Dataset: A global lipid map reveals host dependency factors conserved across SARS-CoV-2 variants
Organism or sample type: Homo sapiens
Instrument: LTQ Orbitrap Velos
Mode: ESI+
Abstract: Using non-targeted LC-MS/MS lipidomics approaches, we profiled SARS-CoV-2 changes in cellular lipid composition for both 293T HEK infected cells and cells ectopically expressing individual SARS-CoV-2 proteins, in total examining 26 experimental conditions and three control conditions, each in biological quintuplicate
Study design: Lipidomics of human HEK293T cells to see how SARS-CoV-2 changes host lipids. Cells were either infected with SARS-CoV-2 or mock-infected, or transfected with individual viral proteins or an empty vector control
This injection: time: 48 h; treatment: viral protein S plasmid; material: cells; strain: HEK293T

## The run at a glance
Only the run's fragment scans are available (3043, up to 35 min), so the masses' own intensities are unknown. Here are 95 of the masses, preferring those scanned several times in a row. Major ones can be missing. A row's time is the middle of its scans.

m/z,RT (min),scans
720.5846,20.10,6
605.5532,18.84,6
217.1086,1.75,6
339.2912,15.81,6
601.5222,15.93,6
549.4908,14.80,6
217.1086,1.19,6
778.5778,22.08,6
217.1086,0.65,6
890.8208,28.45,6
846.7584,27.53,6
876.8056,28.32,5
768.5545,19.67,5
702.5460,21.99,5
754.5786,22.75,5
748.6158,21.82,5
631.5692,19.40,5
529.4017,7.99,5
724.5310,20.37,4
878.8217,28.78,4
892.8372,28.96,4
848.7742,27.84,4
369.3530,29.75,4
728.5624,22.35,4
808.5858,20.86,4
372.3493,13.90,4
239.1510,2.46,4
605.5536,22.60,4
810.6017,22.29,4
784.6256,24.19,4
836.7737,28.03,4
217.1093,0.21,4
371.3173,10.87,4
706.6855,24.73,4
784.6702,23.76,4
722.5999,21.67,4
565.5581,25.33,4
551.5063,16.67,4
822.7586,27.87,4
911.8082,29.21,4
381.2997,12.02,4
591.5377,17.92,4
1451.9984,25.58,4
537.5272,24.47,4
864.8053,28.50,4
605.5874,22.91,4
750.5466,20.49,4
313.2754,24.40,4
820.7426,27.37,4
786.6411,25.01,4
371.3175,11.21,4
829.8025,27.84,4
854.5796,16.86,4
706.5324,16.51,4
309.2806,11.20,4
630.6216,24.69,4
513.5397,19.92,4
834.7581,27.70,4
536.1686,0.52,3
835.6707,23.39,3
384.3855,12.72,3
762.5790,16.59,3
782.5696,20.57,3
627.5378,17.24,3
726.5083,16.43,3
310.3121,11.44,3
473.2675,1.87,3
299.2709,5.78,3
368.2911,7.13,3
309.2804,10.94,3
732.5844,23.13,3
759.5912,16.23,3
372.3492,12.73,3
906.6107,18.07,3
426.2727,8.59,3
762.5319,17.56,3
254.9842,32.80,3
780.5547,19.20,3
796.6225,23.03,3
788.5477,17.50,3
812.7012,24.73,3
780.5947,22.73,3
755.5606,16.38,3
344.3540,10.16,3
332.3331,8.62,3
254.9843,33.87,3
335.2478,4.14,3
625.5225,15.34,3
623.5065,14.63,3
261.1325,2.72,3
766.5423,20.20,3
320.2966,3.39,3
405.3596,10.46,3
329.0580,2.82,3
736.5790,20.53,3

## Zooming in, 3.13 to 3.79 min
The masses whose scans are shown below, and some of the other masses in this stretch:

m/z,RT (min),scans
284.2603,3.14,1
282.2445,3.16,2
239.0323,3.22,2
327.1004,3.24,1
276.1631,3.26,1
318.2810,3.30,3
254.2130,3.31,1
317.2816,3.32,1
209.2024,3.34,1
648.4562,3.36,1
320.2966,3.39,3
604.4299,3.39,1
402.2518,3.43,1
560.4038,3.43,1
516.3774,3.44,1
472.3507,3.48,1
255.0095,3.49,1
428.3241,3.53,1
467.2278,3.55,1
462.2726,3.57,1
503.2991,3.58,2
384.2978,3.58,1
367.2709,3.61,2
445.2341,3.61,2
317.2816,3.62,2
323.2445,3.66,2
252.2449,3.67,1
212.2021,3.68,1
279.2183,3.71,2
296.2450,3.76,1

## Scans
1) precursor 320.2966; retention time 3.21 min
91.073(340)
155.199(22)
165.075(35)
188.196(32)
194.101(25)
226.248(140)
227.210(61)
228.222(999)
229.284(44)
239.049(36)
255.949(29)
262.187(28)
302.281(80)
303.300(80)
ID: Tentative composition C21H38NO+. This scan alone may not settle the call. Much of the strong signal is not assigned to this ion.

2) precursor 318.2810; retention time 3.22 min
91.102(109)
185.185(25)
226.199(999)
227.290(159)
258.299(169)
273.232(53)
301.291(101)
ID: Tentative composition C21H36NO+. This scan alone may not settle the call. Much of the strong signal is not assigned to this ion.

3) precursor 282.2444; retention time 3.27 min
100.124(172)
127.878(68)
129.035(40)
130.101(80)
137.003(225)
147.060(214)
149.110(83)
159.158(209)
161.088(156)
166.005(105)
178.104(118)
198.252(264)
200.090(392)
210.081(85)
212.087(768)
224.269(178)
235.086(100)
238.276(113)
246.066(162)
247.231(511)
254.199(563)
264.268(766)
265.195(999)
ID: Tentative composition C17H32NO2+. Much of the strong signal is not assigned to this ion.

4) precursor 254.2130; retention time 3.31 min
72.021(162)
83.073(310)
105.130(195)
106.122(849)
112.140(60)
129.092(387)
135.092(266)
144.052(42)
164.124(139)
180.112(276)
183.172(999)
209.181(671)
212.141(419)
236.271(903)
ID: Tentative composition C15H28NO2+. This scan alone may not settle the call. Much of the strong signal is not assigned to this ion.

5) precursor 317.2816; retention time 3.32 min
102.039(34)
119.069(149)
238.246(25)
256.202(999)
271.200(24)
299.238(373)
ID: Ion formula C17H37N2O3+; adduct and structure open. This scan alone may not settle the call.

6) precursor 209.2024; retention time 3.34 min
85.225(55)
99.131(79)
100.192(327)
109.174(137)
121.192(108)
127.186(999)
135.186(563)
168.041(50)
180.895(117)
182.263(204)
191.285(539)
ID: Tentative composition C13H25N2+. This scan alone may not settle the call. Much of the strong signal is not assigned to this ion.

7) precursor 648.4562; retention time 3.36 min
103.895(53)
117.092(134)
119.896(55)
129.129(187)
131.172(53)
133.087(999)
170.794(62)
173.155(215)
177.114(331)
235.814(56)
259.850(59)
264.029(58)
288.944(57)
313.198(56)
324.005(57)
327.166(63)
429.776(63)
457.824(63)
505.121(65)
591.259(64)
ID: C30H66NO13+; most likely C30H62O13 as [M+NH4]+. No structure assigned. Class: Organooxygen compounds.
Chance of each structure for C30H62O13 [M+NH4]+: 0.48 CCCCCCOCCOCCOCCOCCOCCOCCOCCOCCOCCOCCOCCOCCO; 0.03 CCC(C)CCOCCOCCOCCOCCOCCOCCOCCOCCOCCOCCOCCOCCO (in silico); 0.49 not listed
Peaks: 327.166 C13H27O9+; 177.114 C8H17O4+; 173.155 C10H21O2+; 133.087 C6H13O3+; 129.129 C8H17O+; 117.092 C6H13O2+

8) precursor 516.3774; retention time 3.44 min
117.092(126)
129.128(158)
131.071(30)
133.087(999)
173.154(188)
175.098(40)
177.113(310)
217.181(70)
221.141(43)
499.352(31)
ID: Tentatively CCCCCCOCCOCCOCCOCCOCCOCCOCCOCCOCCO (C24H50O10, [M+NH4]+). Class: Organooxygen compounds.
Chance of each structure for C24H50O10 [M+NH4]+: 0.62 CCCCCCOCCOCCOCCOCCOCCOCCOCCOCCOCCO; 0.03 CCC(C)CCOCCOCCOCCOCCOCCOCCOCCOCCOCCO (in silico); 0.35 not listed
Peaks: 221.141 C10H21O5+; 217.181 C12H25O3+; 177.113 C8H17O4+; 173.154 C10H21O2+; 133.087 C6H13O3+; 129.128 C8H17O+; 117.092 C6H13O2+

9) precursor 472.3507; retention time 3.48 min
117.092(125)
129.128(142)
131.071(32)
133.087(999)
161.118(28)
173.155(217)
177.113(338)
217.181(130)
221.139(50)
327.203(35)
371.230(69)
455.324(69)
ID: Tentatively CCCCCCOCCOCCOCCOCCOCCOCCOCCOCCO (C22H46O9, [M+NH4]+). Class: Organooxygen compounds.
Chance of each structure for C22H46O9 [M+NH4]+: 0.66 CCCCCCOCCOCCOCCOCCOCCOCCOCCOCCO; 0.08 CCC(C)CCOCCOCCOCCOCCOCCOCCOCCOCCO; 0.26 not listed
Peaks: 455.324 C22H47O9+ (loss of NH3); 371.230 C16H35O9+; 221.139 C10H21O5+; 217.181 C12H25O3+; 177.113 C8H17O4+; 173.155 C10H21O2+; 133.087 C6H13O3+; 129.128 C8H17O+; 117.092 C6H13O2+

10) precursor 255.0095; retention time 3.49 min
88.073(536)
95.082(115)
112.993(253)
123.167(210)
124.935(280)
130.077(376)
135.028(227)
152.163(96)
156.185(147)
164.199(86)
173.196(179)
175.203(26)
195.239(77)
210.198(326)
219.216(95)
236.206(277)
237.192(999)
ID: Tentative composition C10H11N2S3+. This scan alone may not settle the call. Much of the strong signal is not assigned to this ion.

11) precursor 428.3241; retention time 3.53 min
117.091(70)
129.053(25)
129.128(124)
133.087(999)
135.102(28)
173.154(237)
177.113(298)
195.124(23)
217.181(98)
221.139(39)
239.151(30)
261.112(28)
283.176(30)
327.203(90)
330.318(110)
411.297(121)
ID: Tentatively CCCCCCOCCOCCOCCOCCOCCOCCOCCO (C20H42O8, [M+NH4]+). Class: Organooxygen compounds.
Chance of each structure for C20H42O8 [M+NH4]+: 0.51 CCCCCCOCCOCCOCCOCCOCCOCCOCCO; 0.10 CCC(C)CCOCCOCCOCCOCCOCCOCCOCCO; 0.06 CC(C)(C)CCOCCOCCOCCOCCOCCOCCOCCO; 0.03 CCCC(C)COCCOCCOCCOCCOCCOCCOCCO; 0.30 not listed
Peaks: 411.297 C20H43O8+ (loss of NH3); 327.203 C14H31O8+; 217.181 C12H25O3+; 177.113 C8H17O4+; 173.154 C10H21O2+; 133.087 C6H13O3+; 129.128 C8H17O+; 117.091 C6H13O2+

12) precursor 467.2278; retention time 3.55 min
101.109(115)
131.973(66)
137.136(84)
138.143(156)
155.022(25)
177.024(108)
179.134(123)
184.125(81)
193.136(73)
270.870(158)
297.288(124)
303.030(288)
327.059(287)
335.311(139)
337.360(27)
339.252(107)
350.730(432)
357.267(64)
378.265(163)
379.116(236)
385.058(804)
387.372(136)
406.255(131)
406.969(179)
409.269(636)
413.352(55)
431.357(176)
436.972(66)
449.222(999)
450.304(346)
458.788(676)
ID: Tentative composition C22H36NaO9+. Another ion of the same compound would help confirm this. Much of the strong signal is not assigned to this ion.

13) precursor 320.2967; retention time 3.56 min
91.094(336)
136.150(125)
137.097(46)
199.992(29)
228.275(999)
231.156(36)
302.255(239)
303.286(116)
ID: Tentative composition C21H38NO+. This scan alone may not settle the call. Much of the strong signal is not assigned to this ion.

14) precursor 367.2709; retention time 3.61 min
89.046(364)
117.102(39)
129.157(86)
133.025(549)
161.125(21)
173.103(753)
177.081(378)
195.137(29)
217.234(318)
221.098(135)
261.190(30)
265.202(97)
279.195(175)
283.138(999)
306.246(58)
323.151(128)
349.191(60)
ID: Ion formula C18H39O7+; adduct and structure open. This scan alone may not settle the call. Much of the strong signal is not assigned to this ion.

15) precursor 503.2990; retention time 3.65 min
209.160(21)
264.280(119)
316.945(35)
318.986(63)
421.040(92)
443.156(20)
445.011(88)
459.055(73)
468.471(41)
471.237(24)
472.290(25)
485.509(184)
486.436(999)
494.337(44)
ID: Tentative composition C24H43N2O9+. Another ion of the same compound would help confirm this. Much of the strong signal is not assigned to this ion.

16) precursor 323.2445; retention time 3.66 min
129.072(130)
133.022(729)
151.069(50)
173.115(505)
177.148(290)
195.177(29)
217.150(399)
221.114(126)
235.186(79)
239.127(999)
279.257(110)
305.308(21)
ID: Ion formula C16H35O6+; adduct and structure open. This scan alone may not settle the call. Much of the strong signal is not assigned to this ion.

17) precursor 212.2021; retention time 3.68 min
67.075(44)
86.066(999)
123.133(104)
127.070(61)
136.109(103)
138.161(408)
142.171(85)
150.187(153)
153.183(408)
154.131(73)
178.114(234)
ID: Tentative composition C13H26NO+. Much of the strong signal is not assigned to this ion.

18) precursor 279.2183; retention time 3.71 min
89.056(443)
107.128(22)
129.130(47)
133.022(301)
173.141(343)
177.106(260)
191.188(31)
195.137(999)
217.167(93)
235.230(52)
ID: Ion formula C14H31O5+; adduct and structure open. This scan alone may not settle the call. Much of the strong signal is not assigned to this ion.

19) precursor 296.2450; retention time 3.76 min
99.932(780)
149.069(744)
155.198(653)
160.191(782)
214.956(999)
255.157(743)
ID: Tentative composition C14H34NO5+. Another ion of the same compound would help confirm this.

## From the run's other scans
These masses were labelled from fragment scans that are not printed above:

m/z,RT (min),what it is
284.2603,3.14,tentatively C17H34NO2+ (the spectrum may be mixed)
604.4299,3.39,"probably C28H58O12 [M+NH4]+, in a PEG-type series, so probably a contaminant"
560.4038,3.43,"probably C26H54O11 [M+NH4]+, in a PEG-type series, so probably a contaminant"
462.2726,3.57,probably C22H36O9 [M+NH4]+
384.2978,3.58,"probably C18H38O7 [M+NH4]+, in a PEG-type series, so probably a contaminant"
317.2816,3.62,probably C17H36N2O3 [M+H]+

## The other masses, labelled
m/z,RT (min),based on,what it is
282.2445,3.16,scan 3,tentatively C17H32NO2+ (the spectrum may be mixed)
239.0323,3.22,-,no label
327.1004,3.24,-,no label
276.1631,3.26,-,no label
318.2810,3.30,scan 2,tentatively C21H36NO+ (the spectrum may be mixed)
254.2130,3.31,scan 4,tentatively C15H28NO2+ (the spectrum may be mixed)
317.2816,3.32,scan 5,probably C17H37N2O3+
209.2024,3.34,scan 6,tentatively C13H25N2+ (the spectrum may be mixed)
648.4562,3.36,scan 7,"probably C30H62O13 [M+NH4]+, in a PEG-type series, so probably a contaminant"
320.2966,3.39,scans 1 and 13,tentatively C21H38NO+ (the spectrum may be mixed)
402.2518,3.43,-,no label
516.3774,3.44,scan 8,"tentatively CCCCCCOCCOCCOCCOCCOCCOCCOCCOCCOCCO, C24H50O10 [M+NH4]+, usually a lab contaminant"
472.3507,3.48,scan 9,"tentatively CCCCCCOCCOCCOCCOCCOCCOCCOCCOCCO, C22H46O9 [M+NH4]+, usually a lab contaminant"
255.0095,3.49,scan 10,tentatively C10H11N2S3+ (the spectrum may be mixed)
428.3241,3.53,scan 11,"tentatively CCCCCCOCCOCCOCCOCCOCCOCCOCCO, C20H42O8 [M+NH4]+, usually a lab contaminant"
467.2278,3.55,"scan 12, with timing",probably [M+Na]+ of the molecule that gives 462.2726 (C22H36O9)
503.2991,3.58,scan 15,tentatively C24H43N2O9+ (the spectrum may be mixed)
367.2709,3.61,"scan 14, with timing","probably [M+H]+ of the molecule that gives 384.2978 (C18H38O7), in a PEG-type series, so probably a contaminant"
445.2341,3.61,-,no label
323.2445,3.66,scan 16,probably C16H35O6+ (the spectrum may be mixed)
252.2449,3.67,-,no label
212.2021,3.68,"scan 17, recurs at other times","tentatively C13H26NO+ (the spectrum may be mixed) (perhaps background, or a peak's tail)"
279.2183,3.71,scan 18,probably C14H31O5+ (the spectrum may be mixed)
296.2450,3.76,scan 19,tentatively C14H34NO5+

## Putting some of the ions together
- At 3.57 min, 2 masses probably come from one molecule, C22H36O9: 462.2726 [M+NH4]+ and 467.2278 [M+Na]+.
- At 3.58 min, 2 masses probably come from one molecule, C18H38O7, in a PEG-type series, so probably a contaminant: 384.2978 [M+NH4]+ and 367.2709 [M+H]+.